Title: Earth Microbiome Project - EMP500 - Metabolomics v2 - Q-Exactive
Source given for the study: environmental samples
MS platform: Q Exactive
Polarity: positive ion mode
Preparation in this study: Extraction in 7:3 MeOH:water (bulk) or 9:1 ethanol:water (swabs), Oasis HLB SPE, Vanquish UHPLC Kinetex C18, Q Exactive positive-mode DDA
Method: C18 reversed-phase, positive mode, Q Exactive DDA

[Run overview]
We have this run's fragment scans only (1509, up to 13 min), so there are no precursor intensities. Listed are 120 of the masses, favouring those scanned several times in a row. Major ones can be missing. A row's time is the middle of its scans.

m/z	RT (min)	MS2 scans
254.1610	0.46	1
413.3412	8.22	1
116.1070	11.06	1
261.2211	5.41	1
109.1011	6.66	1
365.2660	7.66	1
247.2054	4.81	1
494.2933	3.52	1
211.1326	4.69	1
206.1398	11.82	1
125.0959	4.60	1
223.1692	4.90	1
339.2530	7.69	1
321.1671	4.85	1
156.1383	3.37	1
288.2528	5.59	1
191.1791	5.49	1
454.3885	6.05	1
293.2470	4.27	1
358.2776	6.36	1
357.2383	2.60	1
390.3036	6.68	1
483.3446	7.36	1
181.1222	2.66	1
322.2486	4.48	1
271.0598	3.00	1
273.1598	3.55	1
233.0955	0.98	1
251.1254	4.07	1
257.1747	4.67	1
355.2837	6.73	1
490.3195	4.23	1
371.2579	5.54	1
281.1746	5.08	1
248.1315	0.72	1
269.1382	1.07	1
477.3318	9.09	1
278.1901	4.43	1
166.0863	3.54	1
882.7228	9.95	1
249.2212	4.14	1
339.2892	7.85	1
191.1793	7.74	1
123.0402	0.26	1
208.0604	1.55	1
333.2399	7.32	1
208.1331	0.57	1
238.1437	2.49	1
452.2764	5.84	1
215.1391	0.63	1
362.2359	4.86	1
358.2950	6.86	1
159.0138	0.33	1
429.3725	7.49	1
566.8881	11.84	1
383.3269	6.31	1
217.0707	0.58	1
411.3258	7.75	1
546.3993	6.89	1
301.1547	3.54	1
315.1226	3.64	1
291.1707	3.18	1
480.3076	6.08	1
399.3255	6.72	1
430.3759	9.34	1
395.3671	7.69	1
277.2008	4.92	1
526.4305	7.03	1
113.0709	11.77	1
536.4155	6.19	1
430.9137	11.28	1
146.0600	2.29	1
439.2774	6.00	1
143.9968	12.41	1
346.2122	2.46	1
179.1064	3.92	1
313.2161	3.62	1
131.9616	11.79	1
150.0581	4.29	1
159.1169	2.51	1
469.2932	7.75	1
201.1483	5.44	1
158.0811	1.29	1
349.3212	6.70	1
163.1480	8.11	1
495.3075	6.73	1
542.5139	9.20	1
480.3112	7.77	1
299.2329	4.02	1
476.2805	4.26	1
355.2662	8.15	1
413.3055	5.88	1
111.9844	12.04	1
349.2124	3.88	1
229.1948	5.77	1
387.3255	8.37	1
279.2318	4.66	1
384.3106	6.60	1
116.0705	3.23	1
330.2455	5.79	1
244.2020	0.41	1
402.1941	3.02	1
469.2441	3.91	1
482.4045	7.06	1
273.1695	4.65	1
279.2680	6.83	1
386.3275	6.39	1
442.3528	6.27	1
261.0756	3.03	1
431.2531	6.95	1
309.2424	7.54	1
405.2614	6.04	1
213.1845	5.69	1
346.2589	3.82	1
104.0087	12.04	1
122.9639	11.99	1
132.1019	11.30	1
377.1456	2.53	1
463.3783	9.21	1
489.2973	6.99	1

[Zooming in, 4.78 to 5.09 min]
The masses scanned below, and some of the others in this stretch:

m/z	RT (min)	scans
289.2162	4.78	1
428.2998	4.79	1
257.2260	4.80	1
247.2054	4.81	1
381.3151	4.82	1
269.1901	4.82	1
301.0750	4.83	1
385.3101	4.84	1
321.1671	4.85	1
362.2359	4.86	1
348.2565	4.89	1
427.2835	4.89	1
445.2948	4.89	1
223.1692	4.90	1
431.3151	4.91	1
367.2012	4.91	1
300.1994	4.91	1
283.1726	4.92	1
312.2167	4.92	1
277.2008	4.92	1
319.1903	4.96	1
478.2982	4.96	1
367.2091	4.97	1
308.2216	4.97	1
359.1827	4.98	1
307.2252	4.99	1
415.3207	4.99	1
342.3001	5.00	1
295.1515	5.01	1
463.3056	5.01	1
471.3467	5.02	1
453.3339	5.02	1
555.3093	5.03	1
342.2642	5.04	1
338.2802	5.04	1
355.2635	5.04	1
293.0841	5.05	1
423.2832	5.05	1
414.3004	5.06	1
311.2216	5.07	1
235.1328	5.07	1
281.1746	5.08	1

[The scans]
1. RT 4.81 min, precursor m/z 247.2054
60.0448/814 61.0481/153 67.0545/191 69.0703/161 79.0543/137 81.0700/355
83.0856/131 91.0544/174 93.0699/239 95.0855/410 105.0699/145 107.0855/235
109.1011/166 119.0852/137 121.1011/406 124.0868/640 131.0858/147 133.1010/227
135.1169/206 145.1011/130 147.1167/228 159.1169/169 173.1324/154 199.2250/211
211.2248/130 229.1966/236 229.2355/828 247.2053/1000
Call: Ion formula C17H27O+; adduct and structure open. (p = 0.99).
Peak formulas, by exact mass:
- 67.0545 C5H7+ (loss of C12H20O)
- 69.0703 C5H9+ (loss of C12H18O)
- 79.0543 C6H7+ (loss of C11H20O)
- 81.0700 C6H9+ (loss of C11H18O)
- 83.0856 C6H11+ (loss of C11H16O)
- 91.0544 C7H7+ (loss of C10H20O)
- 93.0699 C7H9+ (loss of C10H18O)
- 95.0855 C7H11+ (loss of C10H16O)
- 105.0699 C8H9+ (loss of C9H18O)
- 107.0855 C8H11+ (loss of C9H16O)
- 109.1011 C8H13+ (loss of C9H14O)
- 119.0852 C9H11+ (loss of C8H16O)
- 131.0858 C10H11+ (loss of C7H16O)
- 133.1010 C10H13+ (loss of C7H14O)
- 135.1169 C10H15+ (loss of C7H12O)
- 145.1011 C11H13+ (loss of C6H14O)
- 147.1167 C11H15+ (loss of C6H12O)
- 159.1169 C12H15+ (loss of C5H12O)
- 173.1324 C13H17+ (loss of C4H10O)
- 247.2053 C17H27O+ (precursor)
Candidates, with the chance of each:
- 25% Cedryl acetate, CC(=O)OC1(C)CCC23CC1C(C)(C)C2CCC3C as [M+H-H2O]+
- 5% Fusahydronaphthalene, CC=CC1C=CC2CC(C)CCC2C1(C)C(C)=O as [M+H]+
- 3% Acetylcedrene, CC(=O)C1=C(C)C2CC3(C1)C(C)CCC3C2(C)C as [M+H]+
- 67% not listed

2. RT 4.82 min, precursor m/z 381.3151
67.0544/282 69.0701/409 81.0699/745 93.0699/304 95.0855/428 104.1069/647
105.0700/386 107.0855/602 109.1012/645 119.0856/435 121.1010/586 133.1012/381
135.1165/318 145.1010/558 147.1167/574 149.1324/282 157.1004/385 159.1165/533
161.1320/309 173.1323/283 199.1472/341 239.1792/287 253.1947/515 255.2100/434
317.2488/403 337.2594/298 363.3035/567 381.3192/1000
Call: Losses from the precursor: H2O to 363.3035. Low-mass fragments fit 173.1323 C13H17+, 161.1320 C12H17+, 159.1165 C12H15+, 149.1324 C11H17+, 147.1167 C11H15+, 145.1010 C11H13+, 135.1165 C10H15+, 133.1012 C10H13+, 119.0856 C9H11+, 109.1012 C8H13+, 107.0855 C8H11+, 105.0700 C8H9+, 104.1069 C5H14NO+, 95.0855 C7H11+, 93.0699 C7H9+, 81.0699 C6H9+, 69.0701 C5H9+, 67.0544 C5H7+. Often a marker: 104.1069 (choline); isomers are possible.

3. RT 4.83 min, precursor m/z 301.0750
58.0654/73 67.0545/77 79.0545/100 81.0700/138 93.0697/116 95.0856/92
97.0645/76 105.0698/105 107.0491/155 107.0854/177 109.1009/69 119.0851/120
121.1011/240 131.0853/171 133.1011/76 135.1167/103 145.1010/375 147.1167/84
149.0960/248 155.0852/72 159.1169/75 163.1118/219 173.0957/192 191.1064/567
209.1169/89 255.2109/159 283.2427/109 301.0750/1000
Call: Best ion formula, uncertain: C18H15NaOP+. This ion alone may not settle the call.

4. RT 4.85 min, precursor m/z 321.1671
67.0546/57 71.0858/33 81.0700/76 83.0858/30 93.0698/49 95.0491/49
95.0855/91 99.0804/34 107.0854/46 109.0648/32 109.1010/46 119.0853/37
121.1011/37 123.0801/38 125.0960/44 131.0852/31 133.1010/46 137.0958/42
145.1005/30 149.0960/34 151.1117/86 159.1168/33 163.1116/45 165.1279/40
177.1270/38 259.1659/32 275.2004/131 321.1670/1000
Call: Best ion formula, uncertain: C16H26NaO5+. This scan alone may not settle the call. (p = 0.88).
Peak formulas, by exact mass:
- 67.0546 C5H7+
- 71.0858 C5H11+
- 81.0700 C6H9+
- 83.0858 C6H11+
- 93.0698 C7H9+
- 95.0491 C6H7O+
- 95.0855 C7H11+
- 99.0804 C6H11O+
- 107.0854 C8H11+
- 109.0648 C7H9O+
- 109.1010 C8H13+
- 119.0853 C9H11+
- 123.0801 C8H11O+ (loss of C8H15NaO4)
- 125.0960 C8H13O+ (loss of C8H13NaO4)
- 131.0852 C10H11+
- 133.1010 C10H13+ (loss of C6H13NaO5)
- 137.0958 C9H13O+ (loss of C7H13NaO4)
- 145.1005 C11H13+
- 149.0960 C10H13O+ (loss of C6H13NaO4)
- 151.1117 C10H15O+ (loss of C6H11NaO4)
- 159.1168 C12H15+
- 163.1116 C11H15O+ (loss of C5H11NaO4)
- 165.1279 C11H17O+ (loss of C5H9NaO4)
- 177.1270 C12H17O+ (loss of C4H9NaO4)
- 259.1659 C15H24NaO2+ (loss of CH2O3)
- 321.1670 C16H26NaO5+ (precursor)

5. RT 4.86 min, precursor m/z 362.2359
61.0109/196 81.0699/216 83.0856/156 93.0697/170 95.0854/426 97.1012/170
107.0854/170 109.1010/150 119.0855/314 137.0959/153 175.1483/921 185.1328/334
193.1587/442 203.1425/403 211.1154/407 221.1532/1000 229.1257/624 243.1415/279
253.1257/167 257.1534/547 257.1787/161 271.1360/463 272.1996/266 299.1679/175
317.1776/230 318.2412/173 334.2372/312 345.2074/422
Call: Losses from the precursor: C2H7N to 317.1776. Low-mass fragments fit 137.0959 C9H13O+, 119.0855 C9H11+, 109.1010 C8H13+, 107.0854 C8H11+, 97.1012 C7H13+, 95.0854 C7H11+, 93.0697 C7H9+, 83.0856 C6H11+, 81.0699 C6H9+. Formula candidates: C18H36NO4S+, score 0.44.

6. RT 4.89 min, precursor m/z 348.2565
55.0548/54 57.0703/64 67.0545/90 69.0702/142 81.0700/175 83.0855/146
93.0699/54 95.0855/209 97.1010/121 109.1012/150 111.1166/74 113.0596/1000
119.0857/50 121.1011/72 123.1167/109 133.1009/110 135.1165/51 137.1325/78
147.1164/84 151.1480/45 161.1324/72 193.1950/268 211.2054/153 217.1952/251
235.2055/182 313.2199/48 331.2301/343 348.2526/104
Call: Losses from the precursor: NH3 to 331.2301. Formula candidates: C18H38NO3S+, score 0.87. Under C18H38NO3S+: peaks explained: 331.2301 C18H35O3S+, 313.2199 C18H33O2S+, 235.2055 C16H27O+, 217.1952 C16H25+, 211.2054 C14H27O+, 193.1950 C14H25+, 161.1324 C12H17+, 151.1480 C11H19+, 147.1164 C11H15+, 137.1325 C10H17+, 135.1165 C10H15+, 133.1009 C10H13+, 123.1167 C9H15+, 119.0857 C9H11+, 113.0596 C6H9O2+, 111.1166 C8H15+, 109.1012 C8H13+, 97.1010 C7H13+, 95.0855 C7H11+, 93.0699 C7H9+, 83.0855 C6H11+, 81.0700 C6H9+, 69.0702 C5H9+, 67.0545 C5H7+, 57.0703 C4H9+, 55.0548 C4H7+.

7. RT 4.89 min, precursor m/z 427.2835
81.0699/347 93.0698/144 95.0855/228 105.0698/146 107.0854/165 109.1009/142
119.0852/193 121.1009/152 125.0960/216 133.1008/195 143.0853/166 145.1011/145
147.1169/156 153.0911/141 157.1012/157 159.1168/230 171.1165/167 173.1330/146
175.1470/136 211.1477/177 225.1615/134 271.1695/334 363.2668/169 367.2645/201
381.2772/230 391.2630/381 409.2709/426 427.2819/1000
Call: Best ion formula, uncertain: C27H39O4+. This scan alone may not settle the call. (p = 0.85).
Peak formulas, by exact mass:
- 81.0699 C6H9+
- 93.0698 C7H9+
- 95.0855 C7H11+
- 105.0698 C8H9+
- 107.0854 C8H11+
- 109.1009 C8H13+
- 119.0852 C9H11+
- 125.0960 C8H13O+
- 133.1008 C10H13+
- 143.0853 C11H11+
- 145.1011 C11H13+
- 147.1169 C11H15+
- 153.0911 C9H13O2+
- 157.1012 C12H13+
- 159.1168 C12H15+
- 171.1165 C13H15+
- 173.1330 C13H17+
- 211.1477 C16H19+
- 271.1695 C18H23O2+ (loss of C9H16O2)
- 391.2630 C27H35O2+ (loss of 2 H2O)
- 427.2819 C27H39O4+ (precursor)

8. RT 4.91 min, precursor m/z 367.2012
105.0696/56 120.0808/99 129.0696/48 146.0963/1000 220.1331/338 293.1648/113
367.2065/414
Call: Ion C22H27N2O3+, likely [M+H]+ of C22H26N2O3; structure open. (p = 0.71). Likely class: Carboxylic acids and derivatives.
Peak formulas, by exact mass:
- 105.0696 C8H9+
- 120.0808 C8H10N+
- 129.0696 C10H9+
- 146.0963 C10H12N+
- 220.1331 C13H18NO2+ (loss of C9H9NO)
- 293.1648 C19H21N2O+ (loss of C3H6O2)

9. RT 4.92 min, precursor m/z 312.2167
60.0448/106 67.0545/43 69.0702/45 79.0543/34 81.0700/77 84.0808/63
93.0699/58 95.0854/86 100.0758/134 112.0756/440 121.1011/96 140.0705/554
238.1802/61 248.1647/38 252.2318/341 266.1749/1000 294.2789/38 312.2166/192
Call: Ion formula C17H30NO4+; adduct and structure open. (p = 0.97).
Peak formulas, by exact mass:
- 60.0448 C2H6NO+
- 67.0545 C5H7+
- 69.0702 C5H9+
- 81.0700 C6H9+
- 84.0808 C5H10N+
- 93.0699 C7H9+
- 95.0854 C7H11+
- 100.0758 C5H10NO+
- 112.0756 C6H10NO+
- 140.0705 C7H10NO2+ (loss of C10H20O2)
- 238.1802 C14H24NO2+ (loss of C3H6O2)
- 266.1749 C15H24NO3+ (loss of C2H6O)
- 312.2166 C17H30NO4+ (precursor)

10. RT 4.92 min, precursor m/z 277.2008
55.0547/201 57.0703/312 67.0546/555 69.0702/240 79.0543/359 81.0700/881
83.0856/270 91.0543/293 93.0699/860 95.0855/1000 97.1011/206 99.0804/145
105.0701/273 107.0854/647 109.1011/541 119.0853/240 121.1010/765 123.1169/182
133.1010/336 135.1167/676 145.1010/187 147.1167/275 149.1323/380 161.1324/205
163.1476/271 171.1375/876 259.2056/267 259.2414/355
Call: Ion C14H29O5+, likely [M+H]+ of C14H28O5; structure open. (p = 0.82).
Peak formulas, by exact mass:
- 55.0547 C4H7+
- 57.0703 C4H9+
- 67.0546 C5H7+
- 69.0702 C5H9+
- 79.0543 C6H7+
- 81.0700 C6H9+
- 83.0856 C6H11+ (loss of C8H18O5)
- 91.0543 C7H7+
- 93.0699 C7H9+
- 95.0855 C7H11+
- 97.1011 C7H13+ (loss of C7H16O5)
- 99.0804 C6H11O+ (loss of C8H18O4)
- 105.0701 C8H9+
- 107.0854 C8H11+
- 109.1011 C8H13+
- 119.0853 C9H11+
- 123.1169 C9H15+
- 133.1010 C10H13+
- 135.1167 C10H15+
- 145.1010 C11H13+
- 147.1167 C11H15+
- 149.1323 C11H17+
- 161.1324 C12H17+
- 163.1476 C12H19+
- 171.1375 C10H19O2+ (loss of C4H10O3)

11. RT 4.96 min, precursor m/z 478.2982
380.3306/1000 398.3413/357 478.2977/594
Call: Ion C27H44NO4S+, likely [M+H]+ of C27H43NO4S; structure open. (p = 0.72).
Peak formulas, by exact mass:
- 380.3306 C27H42N+ (loss of H2O4S)
- 398.3413 C27H44NO+ (loss of SO3)
- 478.2977 C27H44NO4S+ (precursor)

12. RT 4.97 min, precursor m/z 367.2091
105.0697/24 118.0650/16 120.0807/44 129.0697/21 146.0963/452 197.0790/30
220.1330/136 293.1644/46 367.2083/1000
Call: Best ion formula, uncertain: C18H32NaO6+. This scan alone may not settle the call.

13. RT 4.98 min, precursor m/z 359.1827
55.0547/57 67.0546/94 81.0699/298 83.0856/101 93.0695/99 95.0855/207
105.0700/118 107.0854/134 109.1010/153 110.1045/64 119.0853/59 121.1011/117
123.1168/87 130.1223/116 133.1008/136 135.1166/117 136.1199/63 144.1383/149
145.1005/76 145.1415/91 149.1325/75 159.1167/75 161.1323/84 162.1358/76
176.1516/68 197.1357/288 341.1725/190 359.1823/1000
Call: Best ion formula, uncertain: C19H28NaO5+. (p = 0.61).
Peak formulas, by exact mass:
- 55.0547 C4H7+
- 67.0546 C5H7+
- 81.0699 C6H9+
- 83.0856 C6H11+
- 93.0695 C7H9+
- 95.0855 C7H11+
- 105.0700 C8H9+
- 107.0854 C8H11+
- 109.1010 C8H13+
- 119.0853 C9H11+
- 123.1168 C9H15+
- 133.1008 C10H13+
- 135.1166 C10H15+
- 145.1005 C11H13+
- 149.1325 C11H17+
- 159.1167 C12H15+
- 161.1323 C12H17+ (loss of C7H11NaO5)
- 341.1725 C19H26NaO4+ (loss of H2O)
- 359.1823 C19H28NaO5+ (precursor)

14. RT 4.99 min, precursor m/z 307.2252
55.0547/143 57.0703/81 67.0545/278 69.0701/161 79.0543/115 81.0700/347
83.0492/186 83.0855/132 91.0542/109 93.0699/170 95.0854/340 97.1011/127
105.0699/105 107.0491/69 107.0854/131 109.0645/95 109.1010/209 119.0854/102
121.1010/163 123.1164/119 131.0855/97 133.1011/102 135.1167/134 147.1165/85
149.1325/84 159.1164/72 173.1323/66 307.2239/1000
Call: Low-mass fragments fit 173.1323 C13H17+, 159.1164 C12H15+, 149.1325 C11H17+, 147.1165 C11H15+, 135.1167 C10H15+, 133.1011 C10H13+, 131.0855 C10H11+, 123.1164 C9H15+, 119.0854 C9H11+, 109.1010 C8H13+, 109.0645 C7H9O+, 107.0854 C8H11+, 107.0491 C7H7O+, 105.0699 C8H9+, 97.1011 C7H13+, 95.0854 C7H11+, 93.0699 C7H9+, 91.0542 C7H7+, 83.0855 C6H11+, 83.0492 C5H7O+, 81.0700 C6H9+, 79.0543 C6H7+, 69.0701 C5H9+, 67.0545 C5H7+, 57.0703 C4H9+, 55.0547 C4H7+. Often a marker: 91.0542 (benzyl or tropylium); isomers are possible.

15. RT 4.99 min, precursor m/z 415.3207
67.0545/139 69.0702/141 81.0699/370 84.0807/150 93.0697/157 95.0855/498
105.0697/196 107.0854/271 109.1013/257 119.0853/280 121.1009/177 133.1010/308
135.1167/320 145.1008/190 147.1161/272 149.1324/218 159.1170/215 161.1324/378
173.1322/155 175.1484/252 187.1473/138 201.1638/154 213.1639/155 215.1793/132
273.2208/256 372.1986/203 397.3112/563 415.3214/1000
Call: Losses from the precursor: H2O to 397.3112. Low-mass fragments fit 173.1322 C13H17+, 161.1324 C12H17+, 159.1170 C12H15+, 149.1324 C11H17+, 145.1008 C11H13+, 135.1167 C10H15+, 133.1010 C10H13+, 119.0853 C9H11+, 109.1013 C8H13+, 107.0854 C8H11+, 105.0697 C8H9+, 95.0855 C7H11+, 93.0697 C7H9+, 84.0807 C5H10N+, 81.0699 C6H9+, 69.0702 C5H9+, 67.0545 C5H7+. Often a marker: 84.0807 (lysine or pipecolate immonium); isomers are possible.

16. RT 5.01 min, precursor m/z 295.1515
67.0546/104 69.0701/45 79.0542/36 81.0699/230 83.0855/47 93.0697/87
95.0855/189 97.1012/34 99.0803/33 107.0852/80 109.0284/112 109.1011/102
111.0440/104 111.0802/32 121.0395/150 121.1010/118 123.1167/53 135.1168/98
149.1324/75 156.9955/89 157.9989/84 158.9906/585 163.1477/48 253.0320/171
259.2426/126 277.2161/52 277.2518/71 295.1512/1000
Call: Ion formula C14H24NaO5+; adduct and structure open. This ion alone may not settle the call. (p = 0.97).
Peak formulas, by exact mass:
- 67.0546 C5H7+
- 69.0701 C5H9+
- 79.0542 C6H7+
- 81.0699 C6H9+
- 83.0855 C6H11+
- 93.0697 C7H9+
- 95.0855 C7H11+
- 97.1012 C7H13+ (loss of C7H11NaO5)
- 99.0803 C6H11O+ (loss of C8H13NaO4)
- 107.0852 C8H11+ (loss of C6H13NaO5)
- 109.0284 C6H5O2+
- 109.1011 C8H13+ (loss of C6H11NaO5)
- 111.0440 C6H7O2+ (loss of C8H17NaO3)
- 111.0802 C7H11O+ (loss of C7H13NaO4)
- 123.1167 C9H15+ (loss of C5H9NaO5)
- 135.1168 C10H15+ (loss of C4H9NaO5)
- 149.1324 C11H17+ (loss of C3H7NaO5)
- 163.1477 C12H19+ (loss of C2H5NaO5)
- 295.1512 C14H24NaO5+ (precursor)

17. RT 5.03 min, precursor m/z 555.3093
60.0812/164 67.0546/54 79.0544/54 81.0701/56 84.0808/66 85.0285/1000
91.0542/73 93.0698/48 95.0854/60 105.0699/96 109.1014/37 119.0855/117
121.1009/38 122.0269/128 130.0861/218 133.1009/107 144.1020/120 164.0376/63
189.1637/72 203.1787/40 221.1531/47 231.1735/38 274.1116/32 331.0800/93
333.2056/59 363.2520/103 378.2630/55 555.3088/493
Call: Formula candidates: C28H47N2O7S+, score 0.53. Under C28H47N2O7S+: assigned ions: 378.2630 C22H36NO4+, 363.2520 C22H35O4+, 333.2056 C20H29O4+, 221.1531 C14H21O2+, 189.1637 C14H21+, 164.0376 C5H10NO3S+, 144.1020 C7H14NO2+, 133.1009 C10H13+, 130.0861 C6H12NO2+, 122.0269 C3H8NO2S+, 119.0855 C9H11+, 105.0699 C8H9+, 95.0854 C7H11+, 93.0698 C7H9+, 91.0542 C7H7+, 85.0285 C4H5O2+, 84.0808 C5H10N+, 81.0701 C6H9+, 79.0544 C6H7+, 67.0546 C5H7+, 60.0812 C3H10N+.

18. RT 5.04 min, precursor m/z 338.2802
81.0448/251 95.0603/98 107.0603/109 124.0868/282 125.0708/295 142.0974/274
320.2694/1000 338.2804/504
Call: Ion C19H36N3O2+, likely [M+H]+ of C19H35N3O2; structure open. (p = 0.94).
Peak formulas, by exact mass:
- 81.0448 C4H5N2+
- 95.0603 C5H7N2+
- 107.0603 C6H7N2+
- 124.0868 C6H10N3+
- 125.0708 C6H9N2O+
- 142.0974 C6H12N3O+ (loss of C13H24O)
- 320.2694 C19H34N3O+ (loss of H2O)
- 338.2804 C19H36N3O2+ (precursor)
Candidates for C19H35N3O2 [M+H]+, with the chance of each:
- 20% CCCCCCCCCCCCC(=O)NC(CO)Cc1cnc[nH]1 (in silico)
- 80% not listed

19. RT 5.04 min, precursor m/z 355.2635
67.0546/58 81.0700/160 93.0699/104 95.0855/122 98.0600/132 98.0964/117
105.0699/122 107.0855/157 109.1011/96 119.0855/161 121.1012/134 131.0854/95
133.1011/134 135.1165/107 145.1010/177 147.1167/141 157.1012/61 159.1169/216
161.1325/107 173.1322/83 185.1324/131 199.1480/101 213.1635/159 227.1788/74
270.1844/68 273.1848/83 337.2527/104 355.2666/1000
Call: Losses from the precursor: H2O to 337.2527. Low-mass fragments fit 173.1322 C13H17+, 161.1325 C12H17+, 159.1169 C12H15+, 157.1012 C12H13+, 147.1167 C11H15+, 145.1010 C11H13+, 135.1165 C10H15+, 133.1011 C10H13+, 131.0854 C10H11+, 119.0855 C9H11+, 109.1011 C8H13+, 107.0855 C8H11+, 105.0699 C8H9+, 98.0964 C6H12N+, 98.0600 C5H8NO+, 95.0855 C7H11+, 93.0699 C7H9+, 81.0700 C6H9+, 67.0546 C5H7+.

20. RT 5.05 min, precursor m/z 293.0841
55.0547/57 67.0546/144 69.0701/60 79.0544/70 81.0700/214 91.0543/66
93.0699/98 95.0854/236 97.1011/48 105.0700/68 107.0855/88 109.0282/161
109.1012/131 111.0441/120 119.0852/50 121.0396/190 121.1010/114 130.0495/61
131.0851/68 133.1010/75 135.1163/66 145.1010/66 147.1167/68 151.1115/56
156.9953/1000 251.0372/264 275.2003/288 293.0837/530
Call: [M+H]+ of C15H16O4S; best candidate, uncertain: 4-((4-Isopropoxyphenyl)sulfonyl)phenol, CC(C)Oc1ccc(S(=O)(=O)c2ccc(O)cc2)cc1. (p = 0.57).
Peak formulas, by exact mass:
- 55.0547 C4H7+
- 67.0546 C5H7+
- 69.0701 C5H9+
- 79.0544 C6H7+
- 81.0700 C6H9+
- 91.0543 C7H7+
- 93.0699 C7H9+
- 95.0854 C7H11+ (loss of C8H6O4S)
- 97.1011 C7H13+ (loss of C8H4O4S)
- 105.0700 C8H9+ (loss of C7H8O4S)
- 107.0855 C8H11+ (loss of C7H6O4S)
- 109.0282 C6H5O2+ (loss of C9H12O2S)
- 109.1012 C8H13+ (loss of C7H4O4S)
- 111.0441 C6H7O2+ (loss of C9H10O2S)
- 119.0852 C9H11+ (loss of C6H6O4S)
- 131.0851 C10H11+ (loss of C5H6O4S)
- 133.1010 C10H13+ (loss of C5H4O4S)
- 145.1010 C11H13+ (loss of C4H4O4S)
- 147.1167 C11H15+ (loss of C4H2O4S)
- 156.9953 C6H5O3S+ (loss of C9H12O)
- 251.0372 C12H11O4S+ (loss of C3H6)
- 293.0837 C15H17O4S+ (precursor)
Candidates for C15H16O4S [M+H]+, with the chance of each:
- 57% 4-((4-Isopropoxyphenyl)sulfonyl)phenol, CC(C)Oc1ccc(S(=O)(=O)c2ccc(O)cc2)cc1
- 43% not listed

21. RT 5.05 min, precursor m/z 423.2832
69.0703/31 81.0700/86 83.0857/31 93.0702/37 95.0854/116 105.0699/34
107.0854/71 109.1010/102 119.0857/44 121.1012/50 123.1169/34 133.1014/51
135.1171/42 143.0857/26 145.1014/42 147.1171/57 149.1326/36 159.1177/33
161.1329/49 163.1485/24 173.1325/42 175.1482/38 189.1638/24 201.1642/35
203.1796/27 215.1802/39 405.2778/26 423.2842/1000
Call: Low-mass fragments fit 173.1325 C13H17+, 163.1485 C12H19+, 149.1326 C11H17+, 147.1171 C11H15+, 145.1014 C11H13+, 143.0857 C11H11+, 135.1171 C10H15+, 133.1014 C10H13+, 123.1169 C9H15+, 119.0857 C9H11+, 109.1010 C8H13+, 107.0854 C8H11+, 105.0699 C8H9+, 95.0854 C7H11+, 93.0702 C7H9+, 83.0857 C6H11+, 81.0700 C6H9+, 69.0703 C5H9+.

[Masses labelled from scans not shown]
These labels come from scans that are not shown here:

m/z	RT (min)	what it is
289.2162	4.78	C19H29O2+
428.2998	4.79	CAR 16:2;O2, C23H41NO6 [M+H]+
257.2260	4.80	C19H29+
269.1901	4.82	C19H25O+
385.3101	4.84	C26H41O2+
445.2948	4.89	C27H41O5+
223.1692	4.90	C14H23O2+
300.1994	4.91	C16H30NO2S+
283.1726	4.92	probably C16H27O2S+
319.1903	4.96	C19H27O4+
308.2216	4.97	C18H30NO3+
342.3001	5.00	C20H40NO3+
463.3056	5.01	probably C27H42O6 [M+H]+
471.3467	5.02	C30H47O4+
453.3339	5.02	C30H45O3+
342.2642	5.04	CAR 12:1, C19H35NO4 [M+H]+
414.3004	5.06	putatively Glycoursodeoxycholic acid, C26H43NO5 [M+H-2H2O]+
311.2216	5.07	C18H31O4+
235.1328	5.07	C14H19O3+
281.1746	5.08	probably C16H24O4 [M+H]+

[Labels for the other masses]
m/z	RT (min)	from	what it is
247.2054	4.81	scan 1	C17H27O+
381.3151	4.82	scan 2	unassigned
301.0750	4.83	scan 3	tentatively C18H15NaOP+
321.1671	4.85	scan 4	tentatively C16H26NaO5+
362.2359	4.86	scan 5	unassigned
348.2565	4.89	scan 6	unassigned
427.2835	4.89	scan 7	tentatively C27H39O4+
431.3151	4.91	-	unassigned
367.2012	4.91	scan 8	probably C22H26N2O3 [M+H]+
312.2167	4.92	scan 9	C17H30NO4+
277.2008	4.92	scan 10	probably C14H28O5 [M+H]+
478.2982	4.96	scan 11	probably C27H43NO4S [M+H]+
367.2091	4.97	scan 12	tentatively C18H32NaO6+
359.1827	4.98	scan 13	tentatively C19H28NaO5+
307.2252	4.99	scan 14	unassigned
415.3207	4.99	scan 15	unassigned
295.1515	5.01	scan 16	probably C14H24NaO5+
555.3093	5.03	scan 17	unassigned
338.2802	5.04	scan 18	probably C19H35N3O2 [M+H]+
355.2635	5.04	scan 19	unassigned
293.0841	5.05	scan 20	tentatively 4-((4-Isopropoxyphenyl)sulfonyl)phenol, C15H16O4S [M+H]+, usually a lab contaminant
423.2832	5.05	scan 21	unassigned